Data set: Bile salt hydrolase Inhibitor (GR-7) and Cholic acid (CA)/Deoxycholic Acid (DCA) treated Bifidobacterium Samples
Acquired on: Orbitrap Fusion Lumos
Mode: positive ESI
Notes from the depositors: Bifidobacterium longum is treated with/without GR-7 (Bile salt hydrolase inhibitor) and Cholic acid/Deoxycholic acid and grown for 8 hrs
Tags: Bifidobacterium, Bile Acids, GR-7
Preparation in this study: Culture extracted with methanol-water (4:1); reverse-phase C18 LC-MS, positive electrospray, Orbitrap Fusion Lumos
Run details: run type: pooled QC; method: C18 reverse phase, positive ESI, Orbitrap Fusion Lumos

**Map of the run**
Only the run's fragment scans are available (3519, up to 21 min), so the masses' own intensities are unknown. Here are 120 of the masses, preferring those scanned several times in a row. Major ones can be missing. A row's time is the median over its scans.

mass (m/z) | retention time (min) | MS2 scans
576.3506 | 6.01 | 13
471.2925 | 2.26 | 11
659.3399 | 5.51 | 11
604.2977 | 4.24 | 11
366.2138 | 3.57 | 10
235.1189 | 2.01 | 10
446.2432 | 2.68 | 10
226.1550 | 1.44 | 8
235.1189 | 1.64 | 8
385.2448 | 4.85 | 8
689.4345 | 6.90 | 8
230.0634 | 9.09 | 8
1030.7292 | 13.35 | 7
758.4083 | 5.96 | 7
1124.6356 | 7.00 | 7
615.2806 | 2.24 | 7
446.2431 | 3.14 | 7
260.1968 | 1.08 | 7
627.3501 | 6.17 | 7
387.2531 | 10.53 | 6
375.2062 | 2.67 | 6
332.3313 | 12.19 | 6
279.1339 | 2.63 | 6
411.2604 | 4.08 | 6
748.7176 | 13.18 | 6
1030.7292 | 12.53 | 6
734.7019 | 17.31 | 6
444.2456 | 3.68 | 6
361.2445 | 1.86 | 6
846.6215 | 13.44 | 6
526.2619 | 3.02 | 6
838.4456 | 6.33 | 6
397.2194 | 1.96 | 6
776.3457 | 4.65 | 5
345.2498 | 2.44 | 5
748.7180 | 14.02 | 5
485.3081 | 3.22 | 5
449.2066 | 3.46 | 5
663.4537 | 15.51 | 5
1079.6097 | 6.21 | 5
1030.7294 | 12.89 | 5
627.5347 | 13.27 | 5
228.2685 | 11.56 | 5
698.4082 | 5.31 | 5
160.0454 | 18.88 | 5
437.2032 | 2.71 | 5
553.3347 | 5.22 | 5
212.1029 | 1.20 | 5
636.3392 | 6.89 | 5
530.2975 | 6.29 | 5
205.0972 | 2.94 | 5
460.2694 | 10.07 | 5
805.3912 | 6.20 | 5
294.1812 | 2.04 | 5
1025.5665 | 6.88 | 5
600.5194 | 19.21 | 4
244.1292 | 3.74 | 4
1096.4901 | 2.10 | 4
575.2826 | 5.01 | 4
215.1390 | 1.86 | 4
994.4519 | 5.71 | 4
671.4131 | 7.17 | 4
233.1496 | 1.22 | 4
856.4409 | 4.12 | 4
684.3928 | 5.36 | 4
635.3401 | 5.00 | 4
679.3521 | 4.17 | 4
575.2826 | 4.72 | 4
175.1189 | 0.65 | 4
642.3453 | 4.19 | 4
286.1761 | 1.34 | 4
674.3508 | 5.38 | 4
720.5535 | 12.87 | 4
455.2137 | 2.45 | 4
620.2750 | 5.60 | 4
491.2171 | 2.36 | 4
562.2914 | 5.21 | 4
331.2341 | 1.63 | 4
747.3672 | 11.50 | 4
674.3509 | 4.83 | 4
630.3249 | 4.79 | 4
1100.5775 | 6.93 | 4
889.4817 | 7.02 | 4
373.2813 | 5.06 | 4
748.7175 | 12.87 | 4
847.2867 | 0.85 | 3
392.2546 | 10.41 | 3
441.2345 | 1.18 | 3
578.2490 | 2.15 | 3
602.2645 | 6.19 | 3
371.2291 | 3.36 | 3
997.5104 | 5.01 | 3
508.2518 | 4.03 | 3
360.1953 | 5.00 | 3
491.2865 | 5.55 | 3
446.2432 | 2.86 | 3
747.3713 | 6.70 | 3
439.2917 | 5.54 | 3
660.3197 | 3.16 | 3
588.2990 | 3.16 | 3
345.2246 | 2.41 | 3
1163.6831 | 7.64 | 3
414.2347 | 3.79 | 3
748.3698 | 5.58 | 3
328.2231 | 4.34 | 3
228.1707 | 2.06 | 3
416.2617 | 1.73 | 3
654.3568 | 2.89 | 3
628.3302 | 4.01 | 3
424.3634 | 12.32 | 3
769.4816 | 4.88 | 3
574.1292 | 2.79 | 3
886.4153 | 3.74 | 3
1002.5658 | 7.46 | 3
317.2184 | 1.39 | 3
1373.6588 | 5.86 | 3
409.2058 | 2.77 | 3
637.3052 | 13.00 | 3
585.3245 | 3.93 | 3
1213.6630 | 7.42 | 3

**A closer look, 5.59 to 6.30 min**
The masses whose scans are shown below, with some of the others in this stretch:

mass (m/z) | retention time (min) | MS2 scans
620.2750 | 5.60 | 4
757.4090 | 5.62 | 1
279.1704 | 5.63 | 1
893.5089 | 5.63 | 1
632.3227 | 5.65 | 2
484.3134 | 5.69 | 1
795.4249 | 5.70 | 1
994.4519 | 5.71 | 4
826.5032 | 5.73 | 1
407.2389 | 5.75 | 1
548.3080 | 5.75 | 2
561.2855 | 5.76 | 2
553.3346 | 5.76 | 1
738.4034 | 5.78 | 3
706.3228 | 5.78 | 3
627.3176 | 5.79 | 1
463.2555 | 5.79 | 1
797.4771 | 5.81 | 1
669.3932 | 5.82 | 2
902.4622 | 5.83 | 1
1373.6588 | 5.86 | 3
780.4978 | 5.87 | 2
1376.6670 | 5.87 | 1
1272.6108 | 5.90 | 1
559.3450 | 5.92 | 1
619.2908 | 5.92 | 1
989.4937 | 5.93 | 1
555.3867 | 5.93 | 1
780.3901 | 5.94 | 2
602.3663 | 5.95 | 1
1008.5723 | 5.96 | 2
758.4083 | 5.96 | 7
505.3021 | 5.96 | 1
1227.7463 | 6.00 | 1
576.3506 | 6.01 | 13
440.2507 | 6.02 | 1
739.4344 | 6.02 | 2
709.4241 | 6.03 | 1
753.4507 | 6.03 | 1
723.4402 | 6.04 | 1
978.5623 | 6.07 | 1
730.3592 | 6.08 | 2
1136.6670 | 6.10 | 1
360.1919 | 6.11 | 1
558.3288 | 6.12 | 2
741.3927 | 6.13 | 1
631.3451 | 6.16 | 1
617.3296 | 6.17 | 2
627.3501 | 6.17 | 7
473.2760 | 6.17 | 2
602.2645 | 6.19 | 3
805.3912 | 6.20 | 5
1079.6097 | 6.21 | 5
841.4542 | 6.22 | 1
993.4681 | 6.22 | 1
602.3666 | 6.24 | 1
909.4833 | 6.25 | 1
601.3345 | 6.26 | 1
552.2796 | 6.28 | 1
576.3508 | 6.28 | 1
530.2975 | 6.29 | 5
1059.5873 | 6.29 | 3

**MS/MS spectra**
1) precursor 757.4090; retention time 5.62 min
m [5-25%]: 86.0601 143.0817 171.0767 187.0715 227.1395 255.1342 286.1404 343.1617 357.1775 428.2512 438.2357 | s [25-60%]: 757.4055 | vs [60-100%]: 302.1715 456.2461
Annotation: Best ion formula, uncertain: C33H57N8O12+.
Peak assignments: 757.4055 precursor | 227.1395 C11H19N2O3+ | 171.0767 C7H11N2O3+ | 143.0817 C6H11N2O2+ | 86.0601 C4H8NO+

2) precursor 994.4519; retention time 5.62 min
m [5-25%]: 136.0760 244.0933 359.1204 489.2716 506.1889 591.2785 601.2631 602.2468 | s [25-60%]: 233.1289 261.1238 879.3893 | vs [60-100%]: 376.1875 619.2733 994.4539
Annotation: Ion C47H64N9O15+, likely [M+H]+ of C47H63N9O15; structure open.
Peak assignments: 994.4539 precursor | 601.2631 C32H41O11+ | 261.1238 C14H17N2O3+ | 233.1289 C13H17N2O2+ | 136.0760 C8H10NO+

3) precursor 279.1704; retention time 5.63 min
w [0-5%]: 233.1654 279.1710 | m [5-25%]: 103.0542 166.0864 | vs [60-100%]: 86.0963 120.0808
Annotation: Tentatively H-Leu-Phe-OH, CC(C)CC(N)C(=O)NC(Cc1ccccc1)C(=O)O or a related isomer (C15H22N2O3, [M+H]+).
Peak assignments: 279.1710 precursor | 166.0864 C9H12NO2+ | 120.0808 C8H10N+ | 103.0542 C8H7+ | 86.0963 C5H12N+

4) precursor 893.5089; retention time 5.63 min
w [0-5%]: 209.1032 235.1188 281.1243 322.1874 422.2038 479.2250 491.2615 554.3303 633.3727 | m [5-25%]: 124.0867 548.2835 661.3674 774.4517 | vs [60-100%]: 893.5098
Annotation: Fragments with one fitting formula: 124.0867 C6H10N3+.

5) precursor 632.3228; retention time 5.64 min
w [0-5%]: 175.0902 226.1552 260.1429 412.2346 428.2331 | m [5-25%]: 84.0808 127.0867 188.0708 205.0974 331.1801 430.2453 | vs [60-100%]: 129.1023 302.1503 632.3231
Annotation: Likely CSCCC(NC(=O)C(C)N)C(=O)NC(CCCCN)C(=O)N1CCCC1C(=O)NC(Cc1c[nH]c2ccccc12)C(=O)O or a close isomer (C30H45N7O6S, [M+H]+).
Peak assignments: 632.3231 precursor | 430.2453 C22H32N5O4+ | 302.1503 C16H20N3O3+ | 226.1552 C11H20N3O2+ | 205.0974 C11H13N2O2+ | 175.0902 C7H15N2OS+ | 129.1023 C6H13N2O+ | 127.0867 C6H11N2O+ | 84.0808 C5H10N+

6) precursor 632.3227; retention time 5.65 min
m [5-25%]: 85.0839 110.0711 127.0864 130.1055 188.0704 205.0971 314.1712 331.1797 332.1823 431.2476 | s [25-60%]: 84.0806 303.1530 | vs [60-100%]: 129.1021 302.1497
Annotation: Tentatively CSCCC(NC(=O)C(C)N)C(=O)NC(CCCCN)C(=O)N1CCCC1C(=O)NC(Cc1c[nH]c2ccccc12)C(=O)O or a related isomer (C30H45N7O6S, [M+H]+). Class: Polypeptides.
Peak assignments: 431.2476 C23H35N4O2S+ | 303.1530 C17H23N2OS+ | 205.0971 C11H13N2O2+ | 129.1021 C6H13N2O+ | 127.0864 C6H11N2O+ | 110.0711 C5H8N3+ | 84.0806 C5H10N+

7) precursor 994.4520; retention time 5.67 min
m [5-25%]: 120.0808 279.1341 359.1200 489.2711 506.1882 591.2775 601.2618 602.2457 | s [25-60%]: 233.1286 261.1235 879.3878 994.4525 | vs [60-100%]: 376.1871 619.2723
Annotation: Ion C47H64N9O15+, likely [M+H]+ of C47H63N9O15; structure open.
Peak assignments: 994.4525 precursor | 601.2618 C28H37N6O9+ | 591.2775 C27H39N6O9+ | 279.1341 C14H19N2O4+ | 261.1235 C14H17N2O3+ | 233.1286 C13H17N2O2+ | 120.0808 C8H10N+

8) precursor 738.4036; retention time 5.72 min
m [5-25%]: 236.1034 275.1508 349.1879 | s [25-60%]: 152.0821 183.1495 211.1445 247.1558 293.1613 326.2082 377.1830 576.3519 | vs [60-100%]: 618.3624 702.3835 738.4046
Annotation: Ion C34H56N7O11+, likely [M+H]+ of C34H55N7O11; structure open.
Peak assignments: 738.4046 precursor | 702.3835 C34H52N7O9+ (2 H2O lost) | 377.1830 C20H27NO6+• | 349.1879 C19H27NO5+• | 293.1613 C14H21N4O3+ | 275.1508 C14H19N4O2+ | 247.1558 C13H19N4O+ | 236.1034 C11H14N3O3+ | 211.1445 C11H19N2O2+ | 183.1495 C10H19N2O+ | 152.0821 C7H10N3O+

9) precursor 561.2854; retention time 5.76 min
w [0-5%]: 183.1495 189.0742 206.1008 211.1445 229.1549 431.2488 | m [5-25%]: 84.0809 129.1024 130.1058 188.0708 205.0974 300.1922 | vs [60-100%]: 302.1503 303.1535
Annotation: Best ion formula, uncertain: C27H41N6O5S+. This scan alone may not settle the call.
Peak assignments: 303.1535 C11H21N5O5+• | 302.1503 C16H20N3O3+ | 300.1922 C14H26N3O4+ | 205.0974 C11H13N2O2+ | 188.0708 C11H10NO2+ | 129.1024 C6H13N2O+ | 84.0809 C5H10N+

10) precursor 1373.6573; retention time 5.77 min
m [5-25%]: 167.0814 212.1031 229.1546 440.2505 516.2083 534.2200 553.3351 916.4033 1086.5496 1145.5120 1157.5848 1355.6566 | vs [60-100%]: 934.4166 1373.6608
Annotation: Fragments with one fitting formula: 167.0814 C8H11N2O2+.

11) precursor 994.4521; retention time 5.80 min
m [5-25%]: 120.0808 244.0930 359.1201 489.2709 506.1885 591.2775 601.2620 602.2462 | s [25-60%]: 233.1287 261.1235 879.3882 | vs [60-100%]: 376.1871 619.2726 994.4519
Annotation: Ion C47H64N9O15+, likely [M+H]+ of C47H63N9O15; structure open.
Peak assignments: 994.4519 precursor | 619.2726 C28H39N6O10+ | 601.2620 C28H37N6O9+ | 591.2775 C27H39N6O9+ | 261.1235 C14H17N2O3+ | 233.1287 C13H17N2O2+ | 120.0808 C8H10N+

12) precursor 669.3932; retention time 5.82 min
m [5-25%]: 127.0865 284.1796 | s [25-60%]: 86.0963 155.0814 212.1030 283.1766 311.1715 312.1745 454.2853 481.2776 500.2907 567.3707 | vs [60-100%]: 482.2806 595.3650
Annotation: Ion C30H53N8O9+, likely [M+H]+ of C30H52N8O9; structure open. This scan alone may not settle the call.
Peak assignments: 481.2776 C22H37N6O6+ | 312.1745 C23H22N+ | 311.1715 C14H23N4O4+ | 283.1766 C13H23N4O3+ | 212.1030 C9H14N3O3+ | 155.0814 C7H11N2O2+ | 127.0865 C6H11N2O+ | 86.0963 C5H12N+

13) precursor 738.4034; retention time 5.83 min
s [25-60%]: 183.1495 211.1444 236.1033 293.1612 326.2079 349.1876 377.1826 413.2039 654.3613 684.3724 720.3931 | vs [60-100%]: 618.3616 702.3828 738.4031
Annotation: Ion C34H56N7O11+, likely [M+H]+ of C34H55N7O11; structure open. This scan alone may not settle the call.
Peak assignments: 738.4031 precursor | 720.3931 C34H54N7O10+ (H2O lost) | 702.3828 C34H52N7O9+ (2 H2O lost) | 684.3724 C34H50N7O8+ (3 H2O lost) | 654.3613 C33H48N7O7+ | 618.3616 C30H48N7O7+ | 349.1876 C17H25N4O4+ | 293.1612 C14H21N4O3+ | 236.1033 C11H14N3O3+ | 211.1444 C11H19N2O2+ | 183.1495 C10H19N2O+

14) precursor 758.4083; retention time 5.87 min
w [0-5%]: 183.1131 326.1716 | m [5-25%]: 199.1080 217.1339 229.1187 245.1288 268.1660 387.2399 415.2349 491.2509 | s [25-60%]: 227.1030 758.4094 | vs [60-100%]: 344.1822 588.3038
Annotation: Ion C37H56N7O10+, likely [M+H]+ of C37H55N7O10; structure open.
Candidates for C37H55N7O10 [M+H]+, with the chance of each: CC(NC(=O)C(N)C(C)C)C(=O)N1CCCC1C(=O)NC(Cc1ccccc1)C(=O)N1CCCC1C(=O)NC(CCC(=O)O)C(=O)NC(C(=O)O)C(C)C (in silico): 22% | other: 78%
Peak assignments: 758.4094 precursor | 268.1660 C13H22N3O3+ | 245.1288 C14H17N2O2+ | 217.1339 C13H17N2O+ | 199.1080 C9H15N2O3+ | 183.1131 C9H15N2O2+

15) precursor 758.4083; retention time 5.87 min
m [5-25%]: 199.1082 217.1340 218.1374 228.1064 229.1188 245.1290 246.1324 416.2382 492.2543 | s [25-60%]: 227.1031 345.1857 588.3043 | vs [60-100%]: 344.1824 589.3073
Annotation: Ion C37H56N7O10+, likely [M+H]+ of C37H55N7O10; structure open. Class: Carboxylic acids and derivatives.
Candidates for C37H55N7O10 [M+H]+, with the chance of each: CC(NC(=O)C(N)C(C)C)C(=O)N1CCCC1C(=O)NC(Cc1ccccc1)C(=O)N1CCCC1C(=O)NC(CCC(=O)O)C(=O)NC(C(=O)O)C(C)C (in silico): 22% | other: 78%
Peak assignments: 589.3073 C24H43N7O10+• | 588.3043 C31H44N2O9+• | 492.2543 C21H38N3O10+ | 344.1824 C16H22N7O2+ | 245.1290 C14H17N2O2+ | 217.1340 C13H17N2O+ | 199.1082 C9H15N2O3+

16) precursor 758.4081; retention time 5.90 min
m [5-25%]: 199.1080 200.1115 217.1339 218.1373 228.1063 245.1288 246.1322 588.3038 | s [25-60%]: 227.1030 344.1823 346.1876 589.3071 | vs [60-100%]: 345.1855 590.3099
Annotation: Ion C37H56N7O10+, likely [M+H]+ of C37H55N7O10; structure open. This scan alone may not settle the call.
Candidates for C37H55N7O10 [M+H]+, with the chance of each: CC(NC(=O)C(N)C(C)C)C(=O)N1CCCC1C(=O)NC(Cc1ccccc1)C(=O)N1CCCC1C(=O)NC(CCC(=O)O)C(=O)NC(C(=O)O)C(C)C (in silico): 18% | other: 82%
Peak assignments: 589.3071 C24H43N7O10+• | 346.1876 C17H24N5O3+ | 245.1288 C14H17N2O2+ | 217.1339 C13H17N2O+ | 199.1080 C9H15N2O3+

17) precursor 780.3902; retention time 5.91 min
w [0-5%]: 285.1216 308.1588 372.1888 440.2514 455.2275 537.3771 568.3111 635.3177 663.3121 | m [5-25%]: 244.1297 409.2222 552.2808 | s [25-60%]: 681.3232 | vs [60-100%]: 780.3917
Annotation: Elutes with scan 14, and together they fit one molecule, C37H55N7O10, as [M+H]+ there and [M+Na]+ here. So this ion is probably C37H55N7NaO10+.
Candidates for C37H55N7O10 [M+Na]+, with the chance of each: CC(NC(=O)C(N)C(C)C)C(=O)N1CCCC1C(=O)NC(Cc1ccccc1)C(=O)N1CCCC1C(=O)NC(CCC(=O)O)C(=O)NC(C(=O)O)C(C)C (in silico): 19% | other: 81%
Peak assignments: 780.3917 precursor | 440.2514 C23H35N3NaO4+ | 372.1888 C18H27N3NaO4+

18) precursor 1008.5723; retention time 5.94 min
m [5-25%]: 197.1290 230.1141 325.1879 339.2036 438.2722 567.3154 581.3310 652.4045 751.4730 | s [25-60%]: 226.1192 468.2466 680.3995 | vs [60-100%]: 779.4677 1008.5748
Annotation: Tentatively CCC(C)C(NC(=O)C(CCC(=O)O)NC(=O)C(CC(C)C)NC(=O)C(CCC(N)=O)NC(=O)C1CCCN1C(=O)C(N)C(C)C)C(=O)NC(C(=O)N1CCCC1C(=O)NC(CC(N)=O)C(=O)O)C(C)C or a related isomer (C46H77N11O14, [M+H]+).
Candidates for C46H77N11O14 [M+H]+, with the chance of each: CCC(C)C(NC(=O)C(CCC(=O)O)NC(=O)C(CC(C)C)NC(=O)C(CCC(N)=O)NC(=O)C1CCCN1C(=O)C(N)C(C)C)C(=O)NC(C(=O)N1CCCC1C(=O)NC(CC(N)=O)C(=O)O)C(C)C: 18% | other: 82%
Peak assignments: 1008.5748 precursor | 581.3310 C28H41N10O4+ | 567.3154 C27H39N10O4+ | 468.2466 C22H30N9O3+ | 438.2722 C22H32N9O+ | 339.2036 C17H23N8+ | 325.1879 C16H21N8+ | 226.1192 C10H16N3O3+ | 197.1290 C10H17N2O2+

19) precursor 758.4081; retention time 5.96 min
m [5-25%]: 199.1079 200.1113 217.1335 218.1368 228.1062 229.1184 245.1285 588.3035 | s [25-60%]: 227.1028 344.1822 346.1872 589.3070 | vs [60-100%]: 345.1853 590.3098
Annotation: Ion C37H56N7O10+, likely [M+H]+ of C37H55N7O10; structure open. This scan alone may not settle the call.
Candidates for C37H55N7O10 [M+H]+, with the chance of each: CC(NC(=O)C(N)C(C)C)C(=O)N1CCCC1C(=O)NC(Cc1ccccc1)C(=O)N1CCCC1C(=O)NC(CCC(=O)O)C(=O)NC(C(=O)O)C(C)C (in silico): 18% | other: 82%
Peak assignments: 589.3070 C24H43N7O10+• | 588.3035 C29H42N5O8+ | 346.1872 C17H24N5O3+ | 345.1853 C24H25O2+ | 245.1285 C14H17N2O2+ | 229.1184 C10H17N2O4+ | 217.1335 C13H17N2O+ | 199.1079 C9H15N2O3+

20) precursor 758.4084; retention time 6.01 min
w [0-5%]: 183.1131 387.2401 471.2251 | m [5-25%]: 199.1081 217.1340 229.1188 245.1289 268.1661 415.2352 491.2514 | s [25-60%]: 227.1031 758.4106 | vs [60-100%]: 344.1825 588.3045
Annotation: Best ion formula, uncertain: C35H57N7NaO10+. This ion alone may not settle the call.
Peak assignments: 758.4106 precursor | 491.2514 C27H36N2NaO5+ | 415.2352 C25H32N2NaO2+ | 387.2401 C24H32N2NaO+ | 217.1340 C13H17N2O+ | 199.1081 C9H15N2O3+ | 183.1131 C9H15N2O2+

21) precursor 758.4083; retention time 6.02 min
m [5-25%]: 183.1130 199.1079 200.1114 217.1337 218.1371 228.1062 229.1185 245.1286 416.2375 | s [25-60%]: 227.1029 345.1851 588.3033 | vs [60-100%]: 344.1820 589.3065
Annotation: Ion C37H56N7O10+, likely [M+H]+ of C37H55N7O10; structure open.
Candidates for C37H55N7O10 [M+H]+, with the chance of each: CC(NC(=O)C(N)C(C)C)C(=O)N1CCCC1C(=O)NC(Cc1ccccc1)C(=O)N1CCCC1C(=O)NC(CCC(=O)O)C(=O)NC(C(=O)O)C(C)C (in silico): 22% | other: 78%
Peak assignments: 589.3065 C24H43N7O10+• | 588.3033 C29H42N5O8+ | 416.2375 C31H30N+ | 345.1851 C24H25O2+ | 245.1286 C14H17N2O2+ | 217.1337 C13H17N2O+ | 199.1079 C9H15N2O3+ | 183.1130 C9H15N2O2+

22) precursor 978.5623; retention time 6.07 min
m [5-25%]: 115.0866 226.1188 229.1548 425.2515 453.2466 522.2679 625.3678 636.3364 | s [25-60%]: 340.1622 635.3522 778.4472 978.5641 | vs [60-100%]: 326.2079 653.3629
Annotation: Ion C45H76N11O13+, likely [M+H]+ of C45H75N11O13; structure open.
Peak assignments: 978.5641 precursor | 229.1548 C11H21N2O3+ | 226.1188 C10H16N3O3+ | 115.0866 C5H11N2O+

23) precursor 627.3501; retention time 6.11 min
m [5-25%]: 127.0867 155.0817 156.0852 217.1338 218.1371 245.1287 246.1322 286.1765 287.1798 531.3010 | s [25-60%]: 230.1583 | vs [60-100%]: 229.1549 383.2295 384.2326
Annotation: Tentatively Isoleucine, L-prolyl-phenylalanyl-prolylglycyl-prolyl-, CCC(C)C(NC(=O)C1CCCN1C(=O)CNC(=O)C1CCCN1C(=O)C(Cc1ccccc1)NC(=O)C1CCCN1)C(=O)O or a related isomer (C32H46N6O7, [M+H]+).
Peak assignments: 384.2326 C27H30NO+ | 383.2295 C18H31N4O5+ | 287.1798 C22H23+ | 286.1765 C13H24N3O4+ | 245.1287 C14H17N2O2+ | 229.1549 C11H21N2O3+ | 217.1338 C13H17N2O+ | 155.0817 C7H11N2O2+ | 127.0867 C6H11N2O+

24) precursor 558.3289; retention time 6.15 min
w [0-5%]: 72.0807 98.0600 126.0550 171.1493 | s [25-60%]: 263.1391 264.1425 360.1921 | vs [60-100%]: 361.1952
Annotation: Likely CC(C)C(N)C(=O)NC(C(=O)N1CCCC1C(=O)N1CCCC1C(=O)NC(Cc1ccccc1)C(=O)O)C(C)C or a close isomer (C29H43N5O6, [M+H]+).
Peak assignments: 361.1952 C14H27N5O6+• | 360.1921 C19H26N3O4+ | 263.1391 C14H19N2O3+

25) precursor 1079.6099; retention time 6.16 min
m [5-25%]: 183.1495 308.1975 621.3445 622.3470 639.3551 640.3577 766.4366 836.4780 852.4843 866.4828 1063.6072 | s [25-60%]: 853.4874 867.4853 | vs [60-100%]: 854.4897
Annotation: Best ion formula, uncertain: C49H83N12O15+.
Peak assignments: 866.4828 C36H68N9O15+ | 308.1975 C16H26N3O3+ | 183.1495 C10H19N2O+

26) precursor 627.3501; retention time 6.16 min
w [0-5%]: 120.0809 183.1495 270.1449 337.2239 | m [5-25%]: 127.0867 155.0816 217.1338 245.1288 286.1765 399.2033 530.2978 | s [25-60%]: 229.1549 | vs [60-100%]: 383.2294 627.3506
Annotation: Likely Isoleucine, L-prolyl-phenylalanyl-prolylglycyl-prolyl-, CCC(C)C(NC(=O)C1CCCN1C(=O)CNC(=O)C1CCCN1C(=O)C(Cc1ccccc1)NC(=O)C1CCCN1)C(=O)O or a close isomer (C32H46N6O7, [M+H]+).
Peak assignments: 627.3506 precursor | 530.2978 C27H40N5O6+ (C5H7NO lost) | 399.2033 C21H27N4O4+ | 383.2294 C18H31N4O5+ | 337.2239 C17H29N4O3+ | 286.1765 C13H24N3O4+ | 245.1288 C14H17N2O2+ | 229.1549 C11H21N2O3+ | 217.1338 C13H17N2O+ | 155.0816 C7H11N2O2+ | 127.0867 C6H11N2O+

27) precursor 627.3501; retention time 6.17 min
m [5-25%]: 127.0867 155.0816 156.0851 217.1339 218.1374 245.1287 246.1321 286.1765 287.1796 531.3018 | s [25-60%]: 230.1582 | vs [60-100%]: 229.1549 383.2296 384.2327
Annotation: Tentatively Isoleucine, L-prolyl-phenylalanyl-prolylglycyl-prolyl-, CCC(C)C(NC(=O)C1CCCN1C(=O)CNC(=O)C1CCCN1C(=O)C(Cc1ccccc1)NC(=O)C1CCCN1)C(=O)O or a related isomer (C32H46N6O7, [M+H]+).
Peak assignments: 384.2327 C27H30NO+ | 287.1796 C22H23+ | 286.1765 C13H24N3O4+ | 245.1287 C14H17N2O2+ | 229.1549 C11H21N2O3+ | 217.1339 C13H17N2O+ | 155.0816 C7H11N2O2+ | 127.0867 C6H11N2O+

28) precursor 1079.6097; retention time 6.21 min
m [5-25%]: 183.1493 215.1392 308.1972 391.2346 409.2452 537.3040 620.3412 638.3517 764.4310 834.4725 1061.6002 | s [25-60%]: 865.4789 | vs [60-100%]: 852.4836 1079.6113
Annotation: Ion C49H83N12O15+, likely [M+H]+ of C49H82N12O15; structure open. Class: Polypeptides.
Candidates for C49H82N12O15 [M+H]+, with the chance of each: CCC(C)C(NC(=O)C(N)CC(N)=O)C(=O)N1CCCC1C(=O)N1CCCC1C(=O)NC(CC(C)C)C(=O)NC(C(=O)NC(CCC(N)=O)C(=O)NC(C(=O)N1CCCC1C(=O)NC(C(=O)O)C(C)C)C(C)O)C(C)O: 22% | other: 78%
Peak assignments: 1079.6113 precursor | 1061.6002 C49H81N12O14+ (H2O lost) | 308.1972 C16H26N3O3+ | 215.1392 C10H19N2O3+ | 183.1493 C10H19N2O+

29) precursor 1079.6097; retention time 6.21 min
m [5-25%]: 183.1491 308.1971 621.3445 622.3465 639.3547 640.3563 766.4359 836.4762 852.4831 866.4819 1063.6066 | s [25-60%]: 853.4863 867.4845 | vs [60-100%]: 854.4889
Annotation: Best ion formula, uncertain: C49H83N12O15+.
Peak assignments: 866.4819 C36H68N9O15+ | 836.4762 C40H66N7O12+ | 639.3547 C26H51N6O12+ | 308.1971 C16H26N3O3+ | 183.1491 C10H19N2O+

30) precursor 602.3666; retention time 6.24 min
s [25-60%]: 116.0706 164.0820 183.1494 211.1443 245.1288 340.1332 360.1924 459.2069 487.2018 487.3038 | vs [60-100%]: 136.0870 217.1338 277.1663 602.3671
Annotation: Fragments with one fitting formula: 136.0870 C7H10N3+, 116.0706 C5H10NO2+.

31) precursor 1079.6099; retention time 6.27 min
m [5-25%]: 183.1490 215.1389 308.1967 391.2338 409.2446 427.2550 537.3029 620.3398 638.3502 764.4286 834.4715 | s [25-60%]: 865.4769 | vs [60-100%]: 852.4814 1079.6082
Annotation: Tentatively CCC(C)C(NC(=O)C(N)CC(N)=O)C(=O)N1CCCC1C(=O)N1CCCC1C(=O)NC(CC(C)C)C(=O)NC(C(=O)NC(CCC(N)=O)C(=O)NC(C(=O)N1CCCC1C(=O)NC(C(=O)O)C(C)C)C(C)O)C(C)O or a related isomer (C49H82N12O15, [M+H]+). Class: Polypeptides.
Peak assignments: 1079.6082 precursor | 865.4769 C39H65N10O12+ | 852.4814 C39H66N9O12+ | 391.2338 C20H31N4O4+ | 308.1967 C16H26N3O3+ | 215.1389 C10H19N2O3+ | 183.1490 C10H19N2O+

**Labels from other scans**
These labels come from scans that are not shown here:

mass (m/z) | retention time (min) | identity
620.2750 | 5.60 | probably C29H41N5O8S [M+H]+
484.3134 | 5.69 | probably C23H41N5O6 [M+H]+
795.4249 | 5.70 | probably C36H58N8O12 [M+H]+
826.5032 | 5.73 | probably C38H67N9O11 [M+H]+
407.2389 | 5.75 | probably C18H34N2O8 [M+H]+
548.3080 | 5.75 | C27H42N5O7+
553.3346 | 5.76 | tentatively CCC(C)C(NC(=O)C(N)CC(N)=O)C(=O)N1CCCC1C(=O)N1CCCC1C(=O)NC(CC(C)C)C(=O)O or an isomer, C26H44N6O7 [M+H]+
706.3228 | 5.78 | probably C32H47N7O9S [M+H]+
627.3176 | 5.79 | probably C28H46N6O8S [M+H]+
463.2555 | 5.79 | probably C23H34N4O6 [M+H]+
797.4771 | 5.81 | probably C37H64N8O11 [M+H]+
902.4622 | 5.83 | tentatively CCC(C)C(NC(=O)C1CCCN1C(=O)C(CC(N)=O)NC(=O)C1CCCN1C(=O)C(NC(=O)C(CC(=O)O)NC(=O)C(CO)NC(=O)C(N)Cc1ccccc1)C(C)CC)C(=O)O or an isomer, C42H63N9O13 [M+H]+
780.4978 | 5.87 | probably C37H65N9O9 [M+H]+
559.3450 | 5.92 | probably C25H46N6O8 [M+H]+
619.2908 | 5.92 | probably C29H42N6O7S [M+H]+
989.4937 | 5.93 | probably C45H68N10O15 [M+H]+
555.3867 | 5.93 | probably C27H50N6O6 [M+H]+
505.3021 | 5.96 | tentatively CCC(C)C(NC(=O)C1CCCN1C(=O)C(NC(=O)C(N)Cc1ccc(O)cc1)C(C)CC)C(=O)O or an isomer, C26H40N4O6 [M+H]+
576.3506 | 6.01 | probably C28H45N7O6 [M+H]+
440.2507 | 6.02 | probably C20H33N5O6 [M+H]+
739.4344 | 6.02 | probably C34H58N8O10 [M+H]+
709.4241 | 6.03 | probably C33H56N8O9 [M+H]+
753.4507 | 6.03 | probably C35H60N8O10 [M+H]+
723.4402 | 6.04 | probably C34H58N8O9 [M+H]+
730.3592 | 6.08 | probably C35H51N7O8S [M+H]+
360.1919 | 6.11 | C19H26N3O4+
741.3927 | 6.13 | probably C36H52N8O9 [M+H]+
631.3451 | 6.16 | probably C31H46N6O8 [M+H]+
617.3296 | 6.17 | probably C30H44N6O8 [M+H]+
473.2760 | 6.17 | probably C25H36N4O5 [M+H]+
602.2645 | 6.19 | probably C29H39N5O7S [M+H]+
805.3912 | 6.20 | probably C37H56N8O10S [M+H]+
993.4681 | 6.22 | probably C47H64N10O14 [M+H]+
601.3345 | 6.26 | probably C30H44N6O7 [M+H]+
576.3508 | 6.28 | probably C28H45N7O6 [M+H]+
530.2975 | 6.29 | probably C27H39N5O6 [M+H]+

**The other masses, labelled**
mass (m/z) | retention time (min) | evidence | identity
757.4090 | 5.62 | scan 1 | tentatively C33H57N8O12+
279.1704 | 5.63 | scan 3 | tentatively H-Leu-Phe-OH or an isomer, C15H22N2O3 [M+H]+
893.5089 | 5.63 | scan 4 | unknown
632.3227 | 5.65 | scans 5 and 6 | likely CSCCC(NC(=O)C(C)N)C(=O)NC(CCCCN)C(=O)N1CCCC1C(=O)NC(Cc1c[nH]c2ccccc12)C(=O)O or an isomer, C30H45N7O6S [M+H]+
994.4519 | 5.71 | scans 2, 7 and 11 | probably C47H63N9O15 [M+H]+
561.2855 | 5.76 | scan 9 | tentatively C27H41N6O5S+
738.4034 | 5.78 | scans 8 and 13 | probably C34H55N7O11 [M+H]+
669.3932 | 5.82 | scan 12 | probably C30H52N8O9 [M+H]+
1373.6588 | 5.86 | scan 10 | unknown
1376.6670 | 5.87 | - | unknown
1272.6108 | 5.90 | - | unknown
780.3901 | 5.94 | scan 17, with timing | probably [M+Na]+ of the molecule that gives 758.4083 (C37H55N7O10)
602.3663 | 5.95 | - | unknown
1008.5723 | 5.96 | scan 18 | tentatively CCC(C)C(NC(=O)C(CCC(=O)O)NC(=O)C(CC(C)C)NC(=O)C(CCC(N)=O)NC(=O)C1CCCN1C(=O)C(N)C(C)C)C(=O)NC(C(=O)N1CCCC1C(=O)NC(CC(N)=O)C(=O)O)C(C)C or an isomer, C46H77N11O14 [M+H]+
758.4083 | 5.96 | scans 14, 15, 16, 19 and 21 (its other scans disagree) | probably C37H55N7O10 [M+H]+
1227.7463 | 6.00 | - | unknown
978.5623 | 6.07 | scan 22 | probably C45H75N11O13 [M+H]+
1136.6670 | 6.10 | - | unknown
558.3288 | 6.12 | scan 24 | likely CC(C)C(N)C(=O)NC(C(=O)N1CCCC1C(=O)N1CCCC1C(=O)NC(Cc1ccccc1)C(=O)O)C(C)C or an isomer, C29H43N5O6 [M+H]+
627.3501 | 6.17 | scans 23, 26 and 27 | likely Isoleucine, L-prolyl-phenylalanyl-prolylglycyl-prolyl- or an isomer, C32H46N6O7 [M+H]+
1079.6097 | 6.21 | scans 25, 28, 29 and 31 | tentatively CCC(C)C(NC(=O)C(N)CC(N)=O)C(=O)N1CCCC1C(=O)N1CCCC1C(=O)NC(CC(C)C)C(=O)NC(C(=O)NC(CCC(N)=O)C(=O)NC(C(=O)N1CCCC1C(=O)NC(C(=O)O)C(C)C)C(C)O)C(C)O or an isomer, C49H82N12O15 [M+H]+
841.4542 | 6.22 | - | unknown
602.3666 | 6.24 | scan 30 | unknown
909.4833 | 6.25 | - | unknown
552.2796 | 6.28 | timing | probably [M+Na]+ of the molecule that gives 530.2975 (C27H39N5O6)
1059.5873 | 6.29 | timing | probably [2M+H]+ of the molecule that gives 530.2975 (C27H39N5O6)

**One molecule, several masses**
- At 5.96 min, 2 masses probably come from one molecule, C37H55N7O10: 758.4083 [M+H]+ and 780.3901 [M+Na]+.
- At 6.29 min, 3 masses probably come from one molecule, C27H39N5O6: 530.2975 [M+H]+, 552.2796 [M+Na]+ and 1059.5873 [2M+H]+.